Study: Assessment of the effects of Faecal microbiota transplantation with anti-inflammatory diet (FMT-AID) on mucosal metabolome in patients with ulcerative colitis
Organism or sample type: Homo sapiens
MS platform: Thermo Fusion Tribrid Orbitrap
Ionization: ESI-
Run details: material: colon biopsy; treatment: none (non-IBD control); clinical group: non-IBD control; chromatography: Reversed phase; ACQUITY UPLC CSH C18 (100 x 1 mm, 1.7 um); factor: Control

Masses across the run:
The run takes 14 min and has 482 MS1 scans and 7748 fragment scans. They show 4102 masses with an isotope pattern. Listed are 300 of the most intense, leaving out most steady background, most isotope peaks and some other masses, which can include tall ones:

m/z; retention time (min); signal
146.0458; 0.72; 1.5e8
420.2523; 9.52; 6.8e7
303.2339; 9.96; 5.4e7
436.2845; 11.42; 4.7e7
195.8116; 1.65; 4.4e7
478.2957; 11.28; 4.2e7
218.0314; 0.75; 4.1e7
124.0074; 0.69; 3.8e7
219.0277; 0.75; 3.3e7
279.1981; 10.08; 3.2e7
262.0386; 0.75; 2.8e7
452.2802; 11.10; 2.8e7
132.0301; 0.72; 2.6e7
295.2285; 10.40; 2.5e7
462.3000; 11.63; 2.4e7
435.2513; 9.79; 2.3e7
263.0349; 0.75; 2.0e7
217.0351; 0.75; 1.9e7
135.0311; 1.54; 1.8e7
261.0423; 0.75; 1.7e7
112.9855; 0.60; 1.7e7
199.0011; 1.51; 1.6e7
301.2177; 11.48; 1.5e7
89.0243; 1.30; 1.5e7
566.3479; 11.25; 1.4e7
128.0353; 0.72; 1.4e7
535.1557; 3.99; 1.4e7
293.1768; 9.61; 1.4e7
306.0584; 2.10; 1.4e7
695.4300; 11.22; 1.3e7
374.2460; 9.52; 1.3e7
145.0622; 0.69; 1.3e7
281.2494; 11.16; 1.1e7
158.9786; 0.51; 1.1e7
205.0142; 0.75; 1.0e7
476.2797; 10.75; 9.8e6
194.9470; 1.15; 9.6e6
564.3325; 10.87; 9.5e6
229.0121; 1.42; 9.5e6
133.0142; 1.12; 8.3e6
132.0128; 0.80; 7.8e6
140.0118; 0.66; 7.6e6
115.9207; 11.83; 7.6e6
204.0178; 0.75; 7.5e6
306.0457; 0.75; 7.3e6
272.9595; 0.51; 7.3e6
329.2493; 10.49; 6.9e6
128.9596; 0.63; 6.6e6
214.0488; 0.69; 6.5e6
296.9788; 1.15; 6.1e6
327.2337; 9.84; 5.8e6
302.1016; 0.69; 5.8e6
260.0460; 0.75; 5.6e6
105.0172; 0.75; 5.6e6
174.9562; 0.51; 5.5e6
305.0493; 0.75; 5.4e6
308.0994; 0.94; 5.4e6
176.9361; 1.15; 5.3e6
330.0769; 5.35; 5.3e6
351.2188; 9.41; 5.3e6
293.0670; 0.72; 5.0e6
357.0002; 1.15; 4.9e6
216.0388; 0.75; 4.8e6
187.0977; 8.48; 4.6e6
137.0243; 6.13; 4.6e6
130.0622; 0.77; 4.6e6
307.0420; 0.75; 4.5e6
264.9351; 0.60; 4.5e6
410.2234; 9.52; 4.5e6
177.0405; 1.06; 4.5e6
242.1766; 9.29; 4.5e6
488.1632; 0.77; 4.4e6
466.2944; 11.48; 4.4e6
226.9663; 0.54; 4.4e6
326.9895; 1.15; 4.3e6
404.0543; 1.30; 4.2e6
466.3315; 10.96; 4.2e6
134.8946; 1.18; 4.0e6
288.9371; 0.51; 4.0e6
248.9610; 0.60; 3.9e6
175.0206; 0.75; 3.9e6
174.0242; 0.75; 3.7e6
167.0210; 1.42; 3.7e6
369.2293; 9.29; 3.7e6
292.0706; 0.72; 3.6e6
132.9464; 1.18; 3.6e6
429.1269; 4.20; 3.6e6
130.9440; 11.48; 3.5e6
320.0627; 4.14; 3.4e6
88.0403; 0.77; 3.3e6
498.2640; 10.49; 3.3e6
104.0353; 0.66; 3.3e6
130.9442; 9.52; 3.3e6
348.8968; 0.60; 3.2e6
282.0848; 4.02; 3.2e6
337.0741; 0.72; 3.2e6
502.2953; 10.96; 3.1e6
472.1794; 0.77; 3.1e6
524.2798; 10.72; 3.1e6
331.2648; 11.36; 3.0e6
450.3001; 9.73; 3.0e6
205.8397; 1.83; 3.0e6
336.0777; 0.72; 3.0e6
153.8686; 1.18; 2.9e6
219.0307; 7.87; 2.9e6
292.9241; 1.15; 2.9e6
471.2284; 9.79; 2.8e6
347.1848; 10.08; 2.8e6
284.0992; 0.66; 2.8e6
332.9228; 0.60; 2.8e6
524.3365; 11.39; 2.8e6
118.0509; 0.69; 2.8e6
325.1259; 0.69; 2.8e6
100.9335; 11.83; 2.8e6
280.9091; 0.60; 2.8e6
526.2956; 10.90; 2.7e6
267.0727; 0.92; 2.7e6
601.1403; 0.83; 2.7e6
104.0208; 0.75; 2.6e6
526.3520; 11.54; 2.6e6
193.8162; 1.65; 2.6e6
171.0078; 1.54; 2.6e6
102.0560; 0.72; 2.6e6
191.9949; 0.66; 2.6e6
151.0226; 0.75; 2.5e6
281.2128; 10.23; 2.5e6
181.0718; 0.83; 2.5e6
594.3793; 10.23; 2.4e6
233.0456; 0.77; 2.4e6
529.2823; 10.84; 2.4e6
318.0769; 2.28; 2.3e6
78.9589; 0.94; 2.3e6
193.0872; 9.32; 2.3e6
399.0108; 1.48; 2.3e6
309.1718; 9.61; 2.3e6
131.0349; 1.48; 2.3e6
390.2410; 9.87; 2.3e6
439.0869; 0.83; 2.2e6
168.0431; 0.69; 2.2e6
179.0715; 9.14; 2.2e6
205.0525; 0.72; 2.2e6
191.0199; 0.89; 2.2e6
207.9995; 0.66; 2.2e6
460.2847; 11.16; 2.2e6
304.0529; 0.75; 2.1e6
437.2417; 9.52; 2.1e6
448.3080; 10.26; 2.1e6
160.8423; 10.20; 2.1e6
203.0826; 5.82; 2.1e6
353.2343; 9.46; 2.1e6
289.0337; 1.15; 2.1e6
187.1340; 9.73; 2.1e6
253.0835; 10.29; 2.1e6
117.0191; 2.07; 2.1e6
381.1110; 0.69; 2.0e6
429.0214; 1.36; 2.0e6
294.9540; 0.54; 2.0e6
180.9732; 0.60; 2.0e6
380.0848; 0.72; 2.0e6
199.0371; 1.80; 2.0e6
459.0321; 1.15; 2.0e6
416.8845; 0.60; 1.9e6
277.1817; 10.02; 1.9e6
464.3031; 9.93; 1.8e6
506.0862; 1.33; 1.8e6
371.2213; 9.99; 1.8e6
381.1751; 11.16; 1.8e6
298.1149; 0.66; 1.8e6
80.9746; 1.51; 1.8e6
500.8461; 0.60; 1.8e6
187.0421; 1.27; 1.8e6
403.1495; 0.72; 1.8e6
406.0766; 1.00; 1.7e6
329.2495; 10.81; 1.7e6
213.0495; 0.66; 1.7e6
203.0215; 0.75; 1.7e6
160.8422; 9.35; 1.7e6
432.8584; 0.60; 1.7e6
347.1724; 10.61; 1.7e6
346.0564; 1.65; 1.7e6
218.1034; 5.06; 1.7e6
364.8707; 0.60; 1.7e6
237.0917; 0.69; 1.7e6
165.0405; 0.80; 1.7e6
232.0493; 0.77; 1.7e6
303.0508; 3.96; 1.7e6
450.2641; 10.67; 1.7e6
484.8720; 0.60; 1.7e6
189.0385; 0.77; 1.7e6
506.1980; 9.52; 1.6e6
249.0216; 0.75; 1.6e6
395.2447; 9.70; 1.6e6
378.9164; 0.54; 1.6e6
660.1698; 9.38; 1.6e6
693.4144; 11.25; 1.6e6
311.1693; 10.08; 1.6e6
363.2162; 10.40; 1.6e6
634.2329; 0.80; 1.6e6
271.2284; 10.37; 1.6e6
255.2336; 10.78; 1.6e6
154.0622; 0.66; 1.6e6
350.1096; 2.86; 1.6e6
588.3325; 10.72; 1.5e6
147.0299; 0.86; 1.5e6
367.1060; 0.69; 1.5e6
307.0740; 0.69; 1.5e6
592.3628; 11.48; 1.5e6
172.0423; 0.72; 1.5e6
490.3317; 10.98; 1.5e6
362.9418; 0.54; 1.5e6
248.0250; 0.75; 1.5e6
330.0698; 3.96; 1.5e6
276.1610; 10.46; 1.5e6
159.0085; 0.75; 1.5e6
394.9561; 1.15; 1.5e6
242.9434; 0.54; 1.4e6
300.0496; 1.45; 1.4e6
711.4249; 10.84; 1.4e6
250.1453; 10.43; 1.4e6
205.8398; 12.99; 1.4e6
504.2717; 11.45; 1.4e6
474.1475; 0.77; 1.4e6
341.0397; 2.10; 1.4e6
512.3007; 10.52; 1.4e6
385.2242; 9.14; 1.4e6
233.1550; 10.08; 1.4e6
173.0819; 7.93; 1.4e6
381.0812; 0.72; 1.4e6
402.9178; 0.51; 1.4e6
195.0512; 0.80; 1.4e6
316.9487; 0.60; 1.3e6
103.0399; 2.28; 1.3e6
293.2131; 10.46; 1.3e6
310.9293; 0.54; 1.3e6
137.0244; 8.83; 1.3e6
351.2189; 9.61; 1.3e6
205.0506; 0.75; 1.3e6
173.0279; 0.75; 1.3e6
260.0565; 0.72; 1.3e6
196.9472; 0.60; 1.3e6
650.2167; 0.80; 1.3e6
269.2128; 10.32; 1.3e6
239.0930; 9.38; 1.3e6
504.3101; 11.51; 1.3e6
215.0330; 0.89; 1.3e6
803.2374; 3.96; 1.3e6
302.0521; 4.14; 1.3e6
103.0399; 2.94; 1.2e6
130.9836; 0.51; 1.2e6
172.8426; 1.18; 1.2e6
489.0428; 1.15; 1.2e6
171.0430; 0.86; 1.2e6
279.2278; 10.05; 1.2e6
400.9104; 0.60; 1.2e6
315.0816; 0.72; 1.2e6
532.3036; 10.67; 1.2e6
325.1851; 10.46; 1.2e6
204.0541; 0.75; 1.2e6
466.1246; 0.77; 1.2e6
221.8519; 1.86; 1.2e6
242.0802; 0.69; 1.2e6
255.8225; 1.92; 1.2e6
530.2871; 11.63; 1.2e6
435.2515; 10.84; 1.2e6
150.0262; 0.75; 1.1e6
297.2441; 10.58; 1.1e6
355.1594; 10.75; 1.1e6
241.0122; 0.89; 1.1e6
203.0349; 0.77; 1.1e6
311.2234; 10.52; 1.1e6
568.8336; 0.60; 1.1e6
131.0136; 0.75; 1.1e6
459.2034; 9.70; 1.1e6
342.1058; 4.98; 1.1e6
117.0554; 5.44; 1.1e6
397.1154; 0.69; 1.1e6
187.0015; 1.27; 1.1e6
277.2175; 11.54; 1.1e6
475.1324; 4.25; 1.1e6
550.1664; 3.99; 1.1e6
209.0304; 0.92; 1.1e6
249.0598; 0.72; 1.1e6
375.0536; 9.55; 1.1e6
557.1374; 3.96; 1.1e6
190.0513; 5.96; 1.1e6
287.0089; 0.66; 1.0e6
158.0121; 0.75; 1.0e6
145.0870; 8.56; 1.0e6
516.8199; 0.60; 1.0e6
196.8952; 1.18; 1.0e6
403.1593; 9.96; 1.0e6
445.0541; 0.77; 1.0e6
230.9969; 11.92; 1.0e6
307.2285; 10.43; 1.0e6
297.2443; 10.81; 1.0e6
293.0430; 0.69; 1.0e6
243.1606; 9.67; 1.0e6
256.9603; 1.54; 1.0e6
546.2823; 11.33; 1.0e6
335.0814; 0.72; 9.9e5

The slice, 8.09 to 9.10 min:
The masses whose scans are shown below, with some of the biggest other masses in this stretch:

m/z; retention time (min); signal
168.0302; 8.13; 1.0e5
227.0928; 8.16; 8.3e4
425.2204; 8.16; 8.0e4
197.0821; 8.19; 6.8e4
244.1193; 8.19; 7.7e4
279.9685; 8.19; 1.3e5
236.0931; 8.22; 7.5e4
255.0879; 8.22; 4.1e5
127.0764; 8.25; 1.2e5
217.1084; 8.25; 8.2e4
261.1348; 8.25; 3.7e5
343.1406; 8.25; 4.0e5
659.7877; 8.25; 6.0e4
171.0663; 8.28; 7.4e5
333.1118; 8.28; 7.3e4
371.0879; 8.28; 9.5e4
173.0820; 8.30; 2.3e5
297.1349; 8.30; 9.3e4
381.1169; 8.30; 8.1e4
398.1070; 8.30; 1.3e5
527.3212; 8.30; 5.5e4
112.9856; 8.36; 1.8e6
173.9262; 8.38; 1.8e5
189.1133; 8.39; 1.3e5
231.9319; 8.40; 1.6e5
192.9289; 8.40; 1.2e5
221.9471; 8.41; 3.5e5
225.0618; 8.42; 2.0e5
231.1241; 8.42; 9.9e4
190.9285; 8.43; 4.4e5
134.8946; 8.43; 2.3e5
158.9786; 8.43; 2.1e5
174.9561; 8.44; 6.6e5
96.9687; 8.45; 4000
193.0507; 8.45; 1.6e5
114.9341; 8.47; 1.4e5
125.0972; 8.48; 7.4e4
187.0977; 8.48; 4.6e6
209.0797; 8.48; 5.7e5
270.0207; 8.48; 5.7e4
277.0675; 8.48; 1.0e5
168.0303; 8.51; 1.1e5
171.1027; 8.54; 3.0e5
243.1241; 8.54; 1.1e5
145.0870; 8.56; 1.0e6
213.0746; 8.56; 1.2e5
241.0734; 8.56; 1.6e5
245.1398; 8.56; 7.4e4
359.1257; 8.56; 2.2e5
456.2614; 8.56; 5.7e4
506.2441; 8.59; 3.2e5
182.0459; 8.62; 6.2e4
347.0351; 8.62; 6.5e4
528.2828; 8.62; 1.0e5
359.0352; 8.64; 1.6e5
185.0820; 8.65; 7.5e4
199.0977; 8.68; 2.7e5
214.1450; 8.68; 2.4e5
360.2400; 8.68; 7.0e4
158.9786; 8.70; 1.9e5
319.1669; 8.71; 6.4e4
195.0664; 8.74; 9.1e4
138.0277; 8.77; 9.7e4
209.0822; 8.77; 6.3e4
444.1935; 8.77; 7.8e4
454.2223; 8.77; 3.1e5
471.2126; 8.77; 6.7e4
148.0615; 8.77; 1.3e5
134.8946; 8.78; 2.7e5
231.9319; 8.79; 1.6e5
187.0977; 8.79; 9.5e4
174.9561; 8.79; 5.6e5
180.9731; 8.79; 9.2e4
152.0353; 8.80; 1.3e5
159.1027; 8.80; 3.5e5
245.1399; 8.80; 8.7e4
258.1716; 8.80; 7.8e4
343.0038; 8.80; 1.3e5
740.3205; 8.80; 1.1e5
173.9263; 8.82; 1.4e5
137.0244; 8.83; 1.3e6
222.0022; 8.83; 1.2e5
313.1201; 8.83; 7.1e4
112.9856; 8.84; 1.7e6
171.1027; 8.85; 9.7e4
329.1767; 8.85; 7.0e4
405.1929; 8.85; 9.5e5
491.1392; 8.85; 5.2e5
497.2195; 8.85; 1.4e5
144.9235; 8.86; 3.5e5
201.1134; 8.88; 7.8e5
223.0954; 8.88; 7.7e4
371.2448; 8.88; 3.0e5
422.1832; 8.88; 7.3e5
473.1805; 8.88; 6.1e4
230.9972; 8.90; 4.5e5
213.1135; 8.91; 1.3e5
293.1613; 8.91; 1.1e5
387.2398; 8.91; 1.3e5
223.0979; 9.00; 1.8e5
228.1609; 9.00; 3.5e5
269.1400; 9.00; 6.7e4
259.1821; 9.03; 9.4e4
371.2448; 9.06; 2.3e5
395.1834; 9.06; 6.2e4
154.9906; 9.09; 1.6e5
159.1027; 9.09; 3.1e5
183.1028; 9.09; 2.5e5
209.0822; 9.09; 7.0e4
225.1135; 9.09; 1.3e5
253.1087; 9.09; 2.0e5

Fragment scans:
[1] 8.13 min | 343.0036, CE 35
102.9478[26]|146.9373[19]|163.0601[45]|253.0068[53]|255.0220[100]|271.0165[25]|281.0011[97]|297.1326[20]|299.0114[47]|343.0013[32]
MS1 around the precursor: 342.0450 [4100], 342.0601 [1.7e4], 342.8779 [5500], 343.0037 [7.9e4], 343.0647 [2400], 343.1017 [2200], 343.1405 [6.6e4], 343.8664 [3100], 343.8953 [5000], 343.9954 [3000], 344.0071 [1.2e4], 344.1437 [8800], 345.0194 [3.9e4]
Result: Precursor loses CO2 to 299.0114. Tentative composition C15H7N2O6S-.

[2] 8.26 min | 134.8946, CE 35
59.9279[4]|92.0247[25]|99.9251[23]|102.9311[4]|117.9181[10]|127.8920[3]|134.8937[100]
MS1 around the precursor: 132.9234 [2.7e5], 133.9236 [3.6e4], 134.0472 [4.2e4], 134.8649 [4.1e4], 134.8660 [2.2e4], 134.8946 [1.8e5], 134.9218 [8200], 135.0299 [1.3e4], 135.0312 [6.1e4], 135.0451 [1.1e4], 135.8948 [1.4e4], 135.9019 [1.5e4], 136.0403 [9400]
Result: Reads as inorganic or metal-containing ion.

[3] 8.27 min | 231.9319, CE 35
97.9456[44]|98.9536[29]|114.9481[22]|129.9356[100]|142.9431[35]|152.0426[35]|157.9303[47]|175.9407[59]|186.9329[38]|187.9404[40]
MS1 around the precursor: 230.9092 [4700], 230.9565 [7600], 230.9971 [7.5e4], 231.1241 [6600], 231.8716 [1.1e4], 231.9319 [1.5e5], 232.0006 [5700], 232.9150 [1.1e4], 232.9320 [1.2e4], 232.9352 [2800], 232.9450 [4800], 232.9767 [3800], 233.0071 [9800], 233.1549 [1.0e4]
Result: Reads as inorganic or metal-containing ion.

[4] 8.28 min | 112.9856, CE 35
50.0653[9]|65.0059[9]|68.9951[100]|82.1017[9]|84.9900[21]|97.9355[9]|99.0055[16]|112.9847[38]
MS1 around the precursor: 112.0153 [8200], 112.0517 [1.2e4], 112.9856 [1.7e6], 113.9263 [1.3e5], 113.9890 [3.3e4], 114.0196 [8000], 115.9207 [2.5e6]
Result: Precursor loses CO to 84.9900, CO2 to 68.9951. C2F3O2-; most likely C2HF3O2 as [M-H]-. No structure assigned. This scan alone may not settle the call.
Structure candidates for C2HF3O2 [M-H]-, most likely first: Trifluoroacetic acid, O=C(O)C(F)(F)F: 0.45 | 2,2-difluoro-2-hydroxyacetyl fluoride, O=C(F)C(O)(F)F: 0.14 | difluoromethyl carbonofluoridate, O=C(F)OC(F)F: 0.04 | other: 0.37

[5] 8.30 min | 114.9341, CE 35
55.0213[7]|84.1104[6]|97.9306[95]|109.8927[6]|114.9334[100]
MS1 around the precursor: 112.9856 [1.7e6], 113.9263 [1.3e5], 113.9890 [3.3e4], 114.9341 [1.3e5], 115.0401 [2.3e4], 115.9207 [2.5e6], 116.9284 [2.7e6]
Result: Reads as inorganic or metal-containing ion.

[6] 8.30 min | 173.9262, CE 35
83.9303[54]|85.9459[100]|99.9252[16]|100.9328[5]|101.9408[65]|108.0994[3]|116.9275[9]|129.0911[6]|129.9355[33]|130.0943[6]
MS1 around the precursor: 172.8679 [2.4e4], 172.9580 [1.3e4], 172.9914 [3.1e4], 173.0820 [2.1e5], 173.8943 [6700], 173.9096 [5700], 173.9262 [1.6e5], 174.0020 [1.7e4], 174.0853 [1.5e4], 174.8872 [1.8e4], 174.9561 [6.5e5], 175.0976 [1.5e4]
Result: Reads as inorganic or metal-containing ion.

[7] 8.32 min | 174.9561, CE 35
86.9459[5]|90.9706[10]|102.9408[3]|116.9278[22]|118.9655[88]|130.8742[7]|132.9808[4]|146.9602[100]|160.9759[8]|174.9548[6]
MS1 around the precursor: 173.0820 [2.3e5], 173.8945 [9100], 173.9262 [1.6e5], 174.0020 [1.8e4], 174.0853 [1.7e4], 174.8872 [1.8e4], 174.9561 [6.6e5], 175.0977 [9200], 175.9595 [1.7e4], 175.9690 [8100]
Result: Reads as calcium adduct ion (CaC3H3O6-).

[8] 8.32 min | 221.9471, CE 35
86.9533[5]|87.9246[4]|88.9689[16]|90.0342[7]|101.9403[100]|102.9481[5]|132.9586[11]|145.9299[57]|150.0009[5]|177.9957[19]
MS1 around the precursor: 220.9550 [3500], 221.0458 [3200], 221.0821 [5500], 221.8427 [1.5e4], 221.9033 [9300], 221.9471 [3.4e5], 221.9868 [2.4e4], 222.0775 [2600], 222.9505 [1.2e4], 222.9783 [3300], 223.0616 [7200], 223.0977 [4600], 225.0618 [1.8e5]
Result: Reads as inorganic or metal-containing ion.

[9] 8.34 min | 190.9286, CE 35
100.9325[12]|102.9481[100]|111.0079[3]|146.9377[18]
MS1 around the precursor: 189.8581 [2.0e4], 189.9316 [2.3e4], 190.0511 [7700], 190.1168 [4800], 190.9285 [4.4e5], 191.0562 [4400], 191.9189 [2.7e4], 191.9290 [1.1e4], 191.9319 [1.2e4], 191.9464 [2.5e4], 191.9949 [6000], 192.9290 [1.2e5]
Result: Reads as inorganic or metal-containing ion.

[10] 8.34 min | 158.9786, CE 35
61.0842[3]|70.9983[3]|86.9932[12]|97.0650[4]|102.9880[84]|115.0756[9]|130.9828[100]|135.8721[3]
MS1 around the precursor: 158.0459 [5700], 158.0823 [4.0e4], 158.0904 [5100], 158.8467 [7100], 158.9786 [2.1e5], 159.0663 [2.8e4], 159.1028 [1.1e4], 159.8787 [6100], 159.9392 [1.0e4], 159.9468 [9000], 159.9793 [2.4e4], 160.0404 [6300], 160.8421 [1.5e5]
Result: Reads as magnesium adduct ion (MgC3H3O6-).

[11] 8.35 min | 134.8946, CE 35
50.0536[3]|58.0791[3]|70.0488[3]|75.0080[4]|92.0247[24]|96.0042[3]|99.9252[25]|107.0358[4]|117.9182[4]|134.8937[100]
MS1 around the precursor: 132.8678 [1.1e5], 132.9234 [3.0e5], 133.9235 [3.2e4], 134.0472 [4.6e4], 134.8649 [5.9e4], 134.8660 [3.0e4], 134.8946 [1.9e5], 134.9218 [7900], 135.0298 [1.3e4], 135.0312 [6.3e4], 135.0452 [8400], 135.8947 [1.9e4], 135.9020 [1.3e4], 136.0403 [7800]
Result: Reads as inorganic or metal-containing ion. The spectrum may be mixed.

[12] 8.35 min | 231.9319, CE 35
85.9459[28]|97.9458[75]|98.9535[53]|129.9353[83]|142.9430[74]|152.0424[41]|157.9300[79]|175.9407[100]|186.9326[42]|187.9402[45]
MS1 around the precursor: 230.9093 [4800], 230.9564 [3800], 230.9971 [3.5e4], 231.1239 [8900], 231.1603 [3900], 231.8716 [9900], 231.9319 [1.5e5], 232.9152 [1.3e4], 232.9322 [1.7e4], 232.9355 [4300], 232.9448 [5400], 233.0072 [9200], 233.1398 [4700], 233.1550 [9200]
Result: Reads as inorganic or metal-containing ion.

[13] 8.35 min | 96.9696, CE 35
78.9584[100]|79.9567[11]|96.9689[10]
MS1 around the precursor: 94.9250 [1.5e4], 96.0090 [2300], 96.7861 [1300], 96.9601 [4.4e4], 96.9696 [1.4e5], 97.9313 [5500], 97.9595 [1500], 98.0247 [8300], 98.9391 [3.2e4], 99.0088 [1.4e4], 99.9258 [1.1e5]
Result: Precursor loses H2O to 78.9584. Tentative composition CH2ClO3-. This scan alone may not settle the call.
Structure candidates for CH3ClO3 [M-H]-, most likely first: chloromethanetriol, OC(O)(O)Cl: 0.27 | other: 0.73

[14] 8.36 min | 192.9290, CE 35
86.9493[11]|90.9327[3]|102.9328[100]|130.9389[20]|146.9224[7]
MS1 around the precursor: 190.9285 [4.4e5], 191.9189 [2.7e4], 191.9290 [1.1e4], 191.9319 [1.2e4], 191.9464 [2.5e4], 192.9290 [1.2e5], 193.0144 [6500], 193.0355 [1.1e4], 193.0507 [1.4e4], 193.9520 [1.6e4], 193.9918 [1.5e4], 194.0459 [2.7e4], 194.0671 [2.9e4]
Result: Reads as inorganic or metal-containing ion.

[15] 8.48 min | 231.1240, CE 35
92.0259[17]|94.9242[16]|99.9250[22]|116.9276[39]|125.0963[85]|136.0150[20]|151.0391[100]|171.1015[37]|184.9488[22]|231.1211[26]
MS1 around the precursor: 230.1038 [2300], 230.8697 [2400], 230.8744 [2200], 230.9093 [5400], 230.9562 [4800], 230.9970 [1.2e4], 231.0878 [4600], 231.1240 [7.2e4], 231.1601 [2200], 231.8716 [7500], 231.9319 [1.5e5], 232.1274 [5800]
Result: Precursor loses C2H4O2 to 171.1015. Tentative composition C11H19O5-.

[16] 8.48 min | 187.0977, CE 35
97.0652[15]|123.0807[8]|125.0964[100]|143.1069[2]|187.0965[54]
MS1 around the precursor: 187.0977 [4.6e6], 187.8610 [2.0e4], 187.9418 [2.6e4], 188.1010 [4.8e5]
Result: Composition C9H15O4-; not identified further. Class: Fatty Acyls.

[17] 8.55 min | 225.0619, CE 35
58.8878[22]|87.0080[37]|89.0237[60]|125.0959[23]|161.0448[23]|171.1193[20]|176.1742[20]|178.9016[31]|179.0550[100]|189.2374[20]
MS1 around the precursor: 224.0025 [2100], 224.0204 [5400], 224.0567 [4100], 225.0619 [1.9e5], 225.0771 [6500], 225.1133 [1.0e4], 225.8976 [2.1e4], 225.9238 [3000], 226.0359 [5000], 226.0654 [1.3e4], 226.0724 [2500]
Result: Composition C7H13O8-; not identified further. Class: Organooxygen compounds.

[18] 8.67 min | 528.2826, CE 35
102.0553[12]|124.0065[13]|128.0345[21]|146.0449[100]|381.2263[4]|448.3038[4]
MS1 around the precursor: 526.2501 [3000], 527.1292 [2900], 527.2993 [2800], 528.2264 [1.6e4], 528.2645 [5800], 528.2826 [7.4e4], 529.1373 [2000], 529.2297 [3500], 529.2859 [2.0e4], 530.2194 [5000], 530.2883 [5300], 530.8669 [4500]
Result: Tentative composition C26H42NO10-.

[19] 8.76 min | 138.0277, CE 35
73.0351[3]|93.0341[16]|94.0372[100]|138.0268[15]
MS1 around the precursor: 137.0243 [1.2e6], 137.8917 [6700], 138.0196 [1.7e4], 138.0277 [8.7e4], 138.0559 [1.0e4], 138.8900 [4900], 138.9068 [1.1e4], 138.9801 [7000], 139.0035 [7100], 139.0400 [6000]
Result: Precursor loses CO2 to 94.0372. Composition C7H5O3-; not identified further. What was isolated is the M+1 isotope of that ion.

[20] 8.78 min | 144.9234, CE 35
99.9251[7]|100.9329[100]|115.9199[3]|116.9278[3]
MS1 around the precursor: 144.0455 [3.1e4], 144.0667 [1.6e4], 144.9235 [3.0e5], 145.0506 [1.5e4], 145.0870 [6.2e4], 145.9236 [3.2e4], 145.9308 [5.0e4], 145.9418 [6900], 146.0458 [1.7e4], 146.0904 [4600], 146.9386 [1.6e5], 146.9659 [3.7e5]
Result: Reads as inorganic or metal-containing ion.

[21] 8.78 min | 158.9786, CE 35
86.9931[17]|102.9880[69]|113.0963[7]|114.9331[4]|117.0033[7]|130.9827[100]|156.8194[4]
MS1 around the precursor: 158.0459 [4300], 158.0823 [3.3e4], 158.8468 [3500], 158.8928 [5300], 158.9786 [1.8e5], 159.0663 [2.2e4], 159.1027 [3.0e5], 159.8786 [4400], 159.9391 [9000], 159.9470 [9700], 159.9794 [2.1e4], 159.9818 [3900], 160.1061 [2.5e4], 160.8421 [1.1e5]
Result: Reads as magnesium adduct ion (MgC3H3O6-). The spectrum may be mixed.

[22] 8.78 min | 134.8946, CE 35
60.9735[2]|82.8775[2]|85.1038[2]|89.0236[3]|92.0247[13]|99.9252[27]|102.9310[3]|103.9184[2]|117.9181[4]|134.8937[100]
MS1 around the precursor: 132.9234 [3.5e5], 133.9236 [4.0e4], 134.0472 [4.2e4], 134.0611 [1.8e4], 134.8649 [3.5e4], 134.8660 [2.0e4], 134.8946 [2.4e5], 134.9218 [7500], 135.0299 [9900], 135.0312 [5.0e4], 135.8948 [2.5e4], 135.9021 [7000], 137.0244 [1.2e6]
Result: Reads as inorganic or metal-containing ion.

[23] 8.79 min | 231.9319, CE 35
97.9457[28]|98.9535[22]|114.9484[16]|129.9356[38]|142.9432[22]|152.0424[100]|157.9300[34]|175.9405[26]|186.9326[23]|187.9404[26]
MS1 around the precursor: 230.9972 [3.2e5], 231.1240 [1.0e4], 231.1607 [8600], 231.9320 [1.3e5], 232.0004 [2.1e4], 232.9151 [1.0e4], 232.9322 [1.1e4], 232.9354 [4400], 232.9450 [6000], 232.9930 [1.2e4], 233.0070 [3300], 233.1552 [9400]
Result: Reads as inorganic or metal-containing ion.

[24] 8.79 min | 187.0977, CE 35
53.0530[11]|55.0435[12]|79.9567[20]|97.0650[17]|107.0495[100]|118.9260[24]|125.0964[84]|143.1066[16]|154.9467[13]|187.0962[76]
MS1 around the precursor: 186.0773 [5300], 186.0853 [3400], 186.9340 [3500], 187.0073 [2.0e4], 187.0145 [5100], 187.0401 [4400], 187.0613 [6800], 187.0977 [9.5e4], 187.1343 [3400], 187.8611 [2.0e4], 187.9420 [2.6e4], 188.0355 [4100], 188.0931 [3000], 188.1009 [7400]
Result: Precursor loses CO2 to 143.1066. C9H15O4-; most likely C9H16O4 as [M-H]-. No structure assigned. This scan alone may not settle the call.
Structure candidates for C9H16O4 [M-H]-, most likely first: 3,4-dimethylheptanedioic acid, CC(CCC(=O)O)C(C)CC(=O)O: 0.08 | Azelaic acid, O=C(O)CCCCCCCC(=O)O: 0.05 | other: 0.87

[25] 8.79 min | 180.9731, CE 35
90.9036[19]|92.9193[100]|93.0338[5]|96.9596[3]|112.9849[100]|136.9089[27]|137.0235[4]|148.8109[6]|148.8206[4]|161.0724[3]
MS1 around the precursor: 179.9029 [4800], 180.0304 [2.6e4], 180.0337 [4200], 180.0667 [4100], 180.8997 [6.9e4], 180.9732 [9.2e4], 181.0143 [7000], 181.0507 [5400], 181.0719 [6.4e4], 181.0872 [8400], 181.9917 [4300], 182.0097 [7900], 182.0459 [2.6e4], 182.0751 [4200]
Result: Tentative composition C3HF3NaO4-. This ion alone may not settle the call. Some main peaks are unassigned, so the spectrum may be mixed. The spectrum may be mixed.

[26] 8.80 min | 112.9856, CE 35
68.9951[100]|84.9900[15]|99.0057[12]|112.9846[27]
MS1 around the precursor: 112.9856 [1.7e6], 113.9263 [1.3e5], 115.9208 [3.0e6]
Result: Precursor loses CO to 84.9900, CO2 to 68.9951. [M-H]- of C2HF3O2, probably Trifluoroacetic acid, O=C(O)C(F)(F)F.
Structure candidates for C2HF3O2 [M-H]-, most likely first: Trifluoroacetic acid, O=C(O)C(F)(F)F: 0.81 | other: 0.19

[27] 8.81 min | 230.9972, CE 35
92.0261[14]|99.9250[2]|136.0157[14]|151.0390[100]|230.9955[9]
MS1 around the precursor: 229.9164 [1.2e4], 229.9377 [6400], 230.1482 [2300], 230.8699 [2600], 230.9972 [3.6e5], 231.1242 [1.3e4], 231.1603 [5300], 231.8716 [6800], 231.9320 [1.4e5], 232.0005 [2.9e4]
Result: C8H7O6S-; most likely C8H8O6S as [M-H]-. No structure assigned.
Structure candidates for C8H8O6S [M-H]-, most likely first: methyl-4-hydroxybenzoate O-sulfate, COC(=O)c1ccc(OS(=O)(=O)O)cc1: 0.49 | Vanillin-4-sulfate, COc1cc(C=O)ccc1OS(=O)(=O)O: 0.04 | COC(=O)c1cccc(OS(=O)(=O)O)c1 (in silico): 0.03 | other: 0.44

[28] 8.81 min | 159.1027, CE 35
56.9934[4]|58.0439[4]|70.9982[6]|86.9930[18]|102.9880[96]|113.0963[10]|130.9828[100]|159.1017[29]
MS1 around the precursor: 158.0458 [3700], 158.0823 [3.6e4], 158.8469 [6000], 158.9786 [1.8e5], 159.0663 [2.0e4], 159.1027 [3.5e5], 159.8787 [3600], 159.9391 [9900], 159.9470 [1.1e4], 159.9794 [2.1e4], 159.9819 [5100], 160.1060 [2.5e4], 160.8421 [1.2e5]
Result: Tentative composition C8H15O3-. Some main peaks are unassigned, so the spectrum may be mixed.

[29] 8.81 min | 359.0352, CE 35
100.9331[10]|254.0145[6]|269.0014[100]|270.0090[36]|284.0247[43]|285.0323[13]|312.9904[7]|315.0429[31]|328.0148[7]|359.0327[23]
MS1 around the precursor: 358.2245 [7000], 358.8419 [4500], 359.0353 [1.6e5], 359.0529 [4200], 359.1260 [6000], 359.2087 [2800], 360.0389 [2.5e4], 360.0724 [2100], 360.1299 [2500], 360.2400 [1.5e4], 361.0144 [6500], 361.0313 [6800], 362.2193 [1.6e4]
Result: Precursor loses CO2 to 315.0429, C2H2O3 to 285.0323. Candidate ion formulas, none certain: C16H11N2O6S-, score 0.74. If right, neutral C16H12N2O6S, [M-H]-.

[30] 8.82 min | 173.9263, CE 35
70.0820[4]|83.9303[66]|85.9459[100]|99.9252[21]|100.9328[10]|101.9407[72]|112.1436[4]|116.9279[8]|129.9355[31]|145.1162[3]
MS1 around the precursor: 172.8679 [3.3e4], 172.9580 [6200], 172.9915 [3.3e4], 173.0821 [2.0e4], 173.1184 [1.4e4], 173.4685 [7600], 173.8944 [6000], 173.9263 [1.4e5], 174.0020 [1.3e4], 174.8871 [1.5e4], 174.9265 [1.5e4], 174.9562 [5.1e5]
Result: Reads as inorganic or metal-containing ion.

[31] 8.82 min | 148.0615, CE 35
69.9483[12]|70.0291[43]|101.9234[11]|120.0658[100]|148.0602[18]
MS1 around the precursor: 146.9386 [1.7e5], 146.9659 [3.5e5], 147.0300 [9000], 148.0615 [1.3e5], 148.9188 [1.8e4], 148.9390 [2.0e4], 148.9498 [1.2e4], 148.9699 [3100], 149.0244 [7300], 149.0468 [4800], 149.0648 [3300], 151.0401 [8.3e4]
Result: Precursor loses CO to 120.0658. Tentative composition C5H10NO4-.

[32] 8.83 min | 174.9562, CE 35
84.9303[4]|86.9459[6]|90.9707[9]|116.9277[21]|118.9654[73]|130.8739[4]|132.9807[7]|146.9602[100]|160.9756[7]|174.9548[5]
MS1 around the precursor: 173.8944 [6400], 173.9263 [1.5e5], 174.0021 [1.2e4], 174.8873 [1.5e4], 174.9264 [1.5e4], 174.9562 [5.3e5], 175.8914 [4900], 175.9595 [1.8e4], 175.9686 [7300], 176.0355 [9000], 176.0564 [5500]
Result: Reads as calcium adduct ion (CaC3H3O6-).

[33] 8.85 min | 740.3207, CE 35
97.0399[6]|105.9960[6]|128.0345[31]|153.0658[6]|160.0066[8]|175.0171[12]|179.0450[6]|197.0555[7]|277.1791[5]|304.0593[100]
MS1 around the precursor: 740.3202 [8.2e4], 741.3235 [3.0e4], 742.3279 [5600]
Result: No annotation.

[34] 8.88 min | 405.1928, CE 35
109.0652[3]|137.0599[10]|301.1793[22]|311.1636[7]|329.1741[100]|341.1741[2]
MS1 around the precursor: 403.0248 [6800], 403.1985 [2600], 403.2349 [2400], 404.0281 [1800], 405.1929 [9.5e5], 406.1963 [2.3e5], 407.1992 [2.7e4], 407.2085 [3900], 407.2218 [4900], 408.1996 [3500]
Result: Composition C22H29O7-; not identified further. Class: Steroids and steroid derivatives.

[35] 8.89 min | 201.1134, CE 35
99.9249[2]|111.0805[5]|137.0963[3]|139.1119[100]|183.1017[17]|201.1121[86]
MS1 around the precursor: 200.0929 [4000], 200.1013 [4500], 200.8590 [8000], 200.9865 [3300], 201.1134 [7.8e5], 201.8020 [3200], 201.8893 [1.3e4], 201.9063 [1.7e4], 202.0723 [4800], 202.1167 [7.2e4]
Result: C10H17O4-; most likely C10H18O4 as [M-H]-. No structure assigned.

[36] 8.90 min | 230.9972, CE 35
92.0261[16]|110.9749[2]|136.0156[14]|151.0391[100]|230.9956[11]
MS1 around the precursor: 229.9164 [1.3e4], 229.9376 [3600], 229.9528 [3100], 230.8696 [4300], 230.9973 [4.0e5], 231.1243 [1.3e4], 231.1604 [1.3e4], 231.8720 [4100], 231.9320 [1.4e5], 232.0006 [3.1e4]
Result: C8H7O6S-; most likely C8H8O6S as [M-H]-. No structure assigned.
Structure candidates for C8H8O6S [M-H]-, most likely first: methyl-4-hydroxybenzoate O-sulfate, COC(=O)c1ccc(OS(=O)(=O)O)cc1: 0.49 | Vanillin-4-sulfate, COc1cc(C=O)ccc1OS(=O)(=O)O: 0.04 | COC(=O)c1cccc(OS(=O)(=O)O)c1 (in silico): 0.03 | other: 0.44

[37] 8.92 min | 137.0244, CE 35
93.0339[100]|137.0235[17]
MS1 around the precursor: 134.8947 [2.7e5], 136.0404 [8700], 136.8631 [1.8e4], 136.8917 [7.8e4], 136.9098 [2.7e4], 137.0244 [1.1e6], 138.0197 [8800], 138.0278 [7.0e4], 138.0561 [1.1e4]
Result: C7H5O3-; most likely C7H6O3 as [M-H]-. No structure assigned.
Structure candidates for C7H6O3 [M-H]-, most likely first: Salicylic acid, O=C(O)c1ccccc1O: 0.39 | 4-Hydroxybenzoic acid, O=C(O)c1ccc(O)cc1: 0.13 | 5-oxocyclohexa-1,3-diene-1-carboxylic acid, O=C1C=CC=C(C(=O)O)C1: 0.04 | other: 0.44

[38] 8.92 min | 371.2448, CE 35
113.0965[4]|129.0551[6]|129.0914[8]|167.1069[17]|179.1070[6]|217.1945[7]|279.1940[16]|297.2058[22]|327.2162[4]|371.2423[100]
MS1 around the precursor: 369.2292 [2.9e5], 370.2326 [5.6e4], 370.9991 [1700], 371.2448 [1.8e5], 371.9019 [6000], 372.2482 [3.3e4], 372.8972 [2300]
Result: Composition C20H35O6-; not identified further. Class: Fatty Acyls.

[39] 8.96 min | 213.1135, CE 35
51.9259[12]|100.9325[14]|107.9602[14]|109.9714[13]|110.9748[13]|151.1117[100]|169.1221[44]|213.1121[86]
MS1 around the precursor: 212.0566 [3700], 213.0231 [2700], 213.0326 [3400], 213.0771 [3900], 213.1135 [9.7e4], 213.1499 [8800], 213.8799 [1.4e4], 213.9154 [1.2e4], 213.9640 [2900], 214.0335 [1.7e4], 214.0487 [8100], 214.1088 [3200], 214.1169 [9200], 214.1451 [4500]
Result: C11H17O4-; most likely C11H18O4 as [M-H]-. No structure assigned.

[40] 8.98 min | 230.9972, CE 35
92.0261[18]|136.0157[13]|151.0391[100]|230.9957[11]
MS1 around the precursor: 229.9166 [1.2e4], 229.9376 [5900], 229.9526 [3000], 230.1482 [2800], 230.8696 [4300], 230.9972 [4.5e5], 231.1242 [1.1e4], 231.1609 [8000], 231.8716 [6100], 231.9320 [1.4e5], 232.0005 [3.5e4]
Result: C8H7O6S-; most likely C8H8O6S as [M-H]-. No structure assigned.
Structure candidates for C8H8O6S [M-H]-, most likely first: methyl-4-hydroxybenzoate O-sulfate, COC(=O)c1ccc(OS(=O)(=O)O)cc1: 0.49 | Vanillin-4-sulfate, COc1cc(C=O)ccc1OS(=O)(=O)O: 0.04 | COC(=O)c1cccc(OS(=O)(=O)O)c1 (in silico): 0.03 | other: 0.44

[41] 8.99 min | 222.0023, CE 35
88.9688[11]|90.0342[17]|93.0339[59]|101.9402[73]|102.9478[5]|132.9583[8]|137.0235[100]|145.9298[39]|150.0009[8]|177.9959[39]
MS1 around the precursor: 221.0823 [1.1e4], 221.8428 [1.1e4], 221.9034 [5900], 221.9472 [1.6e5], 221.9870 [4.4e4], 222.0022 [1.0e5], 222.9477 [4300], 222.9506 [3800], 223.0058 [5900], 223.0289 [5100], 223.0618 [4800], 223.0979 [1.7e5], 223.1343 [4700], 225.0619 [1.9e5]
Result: Unassigned. The spectrum may be mixed.

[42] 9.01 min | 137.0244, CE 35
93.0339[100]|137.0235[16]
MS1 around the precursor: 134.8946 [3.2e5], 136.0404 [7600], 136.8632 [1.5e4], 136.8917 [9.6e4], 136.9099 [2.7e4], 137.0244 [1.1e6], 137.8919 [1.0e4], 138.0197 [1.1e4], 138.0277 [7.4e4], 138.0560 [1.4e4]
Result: C7H5O3-; most likely C7H6O3 as [M-H]-. No structure assigned.
Structure candidates for C7H6O3 [M-H]-, most likely first: Salicylic acid, O=C(O)c1ccccc1O: 0.39 | 4-Hydroxybenzoic acid, O=C(O)c1ccc(O)cc1: 0.13 | 5-oxocyclohexa-1,3-diene-1-carboxylic acid, O=C1C=CC=C(C(=O)O)C1: 0.04 | other: 0.44

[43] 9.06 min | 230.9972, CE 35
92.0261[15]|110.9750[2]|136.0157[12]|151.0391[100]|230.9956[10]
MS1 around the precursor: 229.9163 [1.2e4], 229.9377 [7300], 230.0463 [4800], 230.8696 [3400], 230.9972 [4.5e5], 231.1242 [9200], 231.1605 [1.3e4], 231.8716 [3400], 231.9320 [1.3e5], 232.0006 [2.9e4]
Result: C8H7O6S-; most likely C8H8O6S as [M-H]-. No structure assigned.
Structure candidates for C8H8O6S [M-H]-, most likely first: methyl-4-hydroxybenzoate O-sulfate, COC(=O)c1ccc(OS(=O)(=O)O)cc1: 0.49 | Vanillin-4-sulfate, COc1cc(C=O)ccc1OS(=O)(=O)O: 0.04 | COC(=O)c1cccc(OS(=O)(=O)O)c1 (in silico): 0.03 | other: 0.44

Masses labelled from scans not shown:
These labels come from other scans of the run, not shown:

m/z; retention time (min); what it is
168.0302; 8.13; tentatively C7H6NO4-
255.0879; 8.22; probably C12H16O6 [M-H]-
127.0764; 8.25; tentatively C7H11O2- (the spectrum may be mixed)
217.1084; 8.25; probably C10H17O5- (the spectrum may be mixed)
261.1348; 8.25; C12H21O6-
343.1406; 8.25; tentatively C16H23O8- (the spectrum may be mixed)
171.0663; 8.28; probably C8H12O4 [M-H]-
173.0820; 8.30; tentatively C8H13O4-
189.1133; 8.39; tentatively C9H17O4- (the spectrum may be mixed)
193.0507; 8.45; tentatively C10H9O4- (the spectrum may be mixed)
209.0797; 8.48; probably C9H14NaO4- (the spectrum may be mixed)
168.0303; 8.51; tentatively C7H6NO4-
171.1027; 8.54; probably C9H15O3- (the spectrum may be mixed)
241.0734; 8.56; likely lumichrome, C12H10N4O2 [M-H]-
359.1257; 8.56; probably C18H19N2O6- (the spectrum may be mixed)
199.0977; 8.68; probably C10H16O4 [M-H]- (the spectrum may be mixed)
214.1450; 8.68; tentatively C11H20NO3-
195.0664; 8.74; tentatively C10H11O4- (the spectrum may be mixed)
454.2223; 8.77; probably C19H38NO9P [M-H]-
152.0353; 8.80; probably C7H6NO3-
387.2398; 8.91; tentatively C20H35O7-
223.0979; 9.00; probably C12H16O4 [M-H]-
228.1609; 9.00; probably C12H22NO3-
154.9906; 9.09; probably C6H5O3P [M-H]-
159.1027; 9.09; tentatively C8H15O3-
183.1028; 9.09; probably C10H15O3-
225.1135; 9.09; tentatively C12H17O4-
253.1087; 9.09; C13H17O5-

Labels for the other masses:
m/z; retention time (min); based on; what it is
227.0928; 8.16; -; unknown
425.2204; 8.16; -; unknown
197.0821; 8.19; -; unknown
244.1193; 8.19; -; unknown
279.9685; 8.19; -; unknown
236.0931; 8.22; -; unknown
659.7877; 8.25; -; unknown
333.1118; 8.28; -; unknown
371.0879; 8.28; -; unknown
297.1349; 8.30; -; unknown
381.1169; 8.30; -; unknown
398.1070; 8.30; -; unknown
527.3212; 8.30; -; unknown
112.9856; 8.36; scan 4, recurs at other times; probably C2HF3O2 [M-H]- (perhaps background, or a peak's tail)
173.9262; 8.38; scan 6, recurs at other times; probably an inorganic or metal-containing ion (perhaps background, or a peak's tail)
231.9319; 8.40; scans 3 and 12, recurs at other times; probably an inorganic or metal-containing ion (perhaps background, or a peak's tail)
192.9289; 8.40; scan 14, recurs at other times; probably an inorganic or metal-containing ion (perhaps background, or a peak's tail)
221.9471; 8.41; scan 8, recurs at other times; probably an inorganic or metal-containing ion (perhaps background, or a peak's tail)
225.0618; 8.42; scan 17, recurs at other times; C7H13O8- (perhaps background, or a peak's tail)
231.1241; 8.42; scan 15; tentatively C11H19O5-
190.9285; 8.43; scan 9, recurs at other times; probably an inorganic or metal-containing ion (perhaps background, or a peak's tail)
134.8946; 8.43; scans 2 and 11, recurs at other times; probably an inorganic or metal-containing ion (perhaps background, or a peak's tail)
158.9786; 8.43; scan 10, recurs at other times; probably a magnesium adduct ion (perhaps background, or a peak's tail)
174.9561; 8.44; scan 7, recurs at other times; probably a calcium adduct ion (perhaps background, or a peak's tail)
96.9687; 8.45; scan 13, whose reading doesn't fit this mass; unknown
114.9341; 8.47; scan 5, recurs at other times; probably an inorganic or metal-containing ion (perhaps background, or a peak's tail)
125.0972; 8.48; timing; probably an in-source fragment of the molecule that gives 187.0977 (C9H15O4-)
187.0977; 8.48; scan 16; C9H15O4-
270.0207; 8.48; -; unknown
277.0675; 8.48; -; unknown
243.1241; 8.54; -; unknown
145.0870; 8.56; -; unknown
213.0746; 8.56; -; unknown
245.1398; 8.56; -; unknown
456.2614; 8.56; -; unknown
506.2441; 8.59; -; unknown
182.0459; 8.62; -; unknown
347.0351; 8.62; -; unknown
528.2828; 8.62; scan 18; tentatively C26H42NO10-
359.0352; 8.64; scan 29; unknown
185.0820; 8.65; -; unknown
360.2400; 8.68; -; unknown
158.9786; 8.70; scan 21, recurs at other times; probably a magnesium adduct ion (perhaps background, or a peak's tail)
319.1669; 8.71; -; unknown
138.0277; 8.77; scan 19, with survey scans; probably an isotope peak of 137.0244
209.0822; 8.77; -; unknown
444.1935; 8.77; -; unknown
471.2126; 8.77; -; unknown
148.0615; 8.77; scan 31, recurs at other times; tentatively C5H10NO4- (perhaps background, or a peak's tail)
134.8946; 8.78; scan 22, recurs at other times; probably an inorganic or metal-containing ion (perhaps background, or a peak's tail)
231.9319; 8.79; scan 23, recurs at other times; probably an inorganic or metal-containing ion (perhaps background, or a peak's tail)
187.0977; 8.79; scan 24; probably C9H16O4 [M-H]-
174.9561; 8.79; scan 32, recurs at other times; probably a calcium adduct ion (perhaps background, or a peak's tail)
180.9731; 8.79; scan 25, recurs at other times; tentatively C3HF3NaO4- (the spectrum may be mixed) (perhaps background, or a peak's tail)
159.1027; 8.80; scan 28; tentatively C8H15O3- (the spectrum may be mixed)
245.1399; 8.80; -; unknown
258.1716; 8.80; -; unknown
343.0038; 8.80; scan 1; tentatively C15H7N2O6S-
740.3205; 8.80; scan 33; unknown
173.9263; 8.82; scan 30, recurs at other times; probably an inorganic or metal-containing ion (perhaps background, or a peak's tail)
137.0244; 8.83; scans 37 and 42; probably C7H6O3 [M-H]-
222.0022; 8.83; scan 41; unknown
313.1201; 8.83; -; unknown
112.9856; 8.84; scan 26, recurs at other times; likely Trifluoroacetic acid, C2HF3O2 [M-H]-, usually a lab contaminant (perhaps background, or a peak's tail)
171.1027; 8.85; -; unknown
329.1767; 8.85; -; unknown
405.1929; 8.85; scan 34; C22H29O7-, which with 422.1832 and 473.1805 fits [M+HCOO]- of C21H28O5
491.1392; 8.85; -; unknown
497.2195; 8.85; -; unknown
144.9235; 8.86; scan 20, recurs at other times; probably an inorganic or metal-containing ion (perhaps background, or a peak's tail)
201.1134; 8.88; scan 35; probably C10H18O4 [M-H]-
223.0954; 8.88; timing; probably [M+Na-2H]- of the molecule that gives 201.1134 (C10H18O4)
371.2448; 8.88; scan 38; C20H35O6-
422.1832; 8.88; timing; probably [M+NO3]- of the molecule that gives 405.1929 (C21H28O5)
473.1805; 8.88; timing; probably [M+HCOO+HCOONa]- of the molecule that gives 405.1929 (C21H28O5)
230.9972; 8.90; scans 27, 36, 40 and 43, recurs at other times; probably C8H8O6S [M-H]- (perhaps background, or a peak's tail)
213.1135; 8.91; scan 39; probably C11H18O4 [M-H]-
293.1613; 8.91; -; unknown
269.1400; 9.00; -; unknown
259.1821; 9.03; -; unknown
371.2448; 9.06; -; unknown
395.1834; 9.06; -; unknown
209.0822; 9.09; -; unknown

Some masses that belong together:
- At 8.85 min, 3 masses probably come from one molecule, C21H28O5: 405.1929 [M+HCOO]-, 422.1832 [M+NO3]- and 473.1805 [M+HCOO+HCOONa]-.
- At 8.88 min, 2 masses probably come from one molecule, C10H18O4: 201.1134 [M-H]- and 223.0954 [M+Na-2H]-.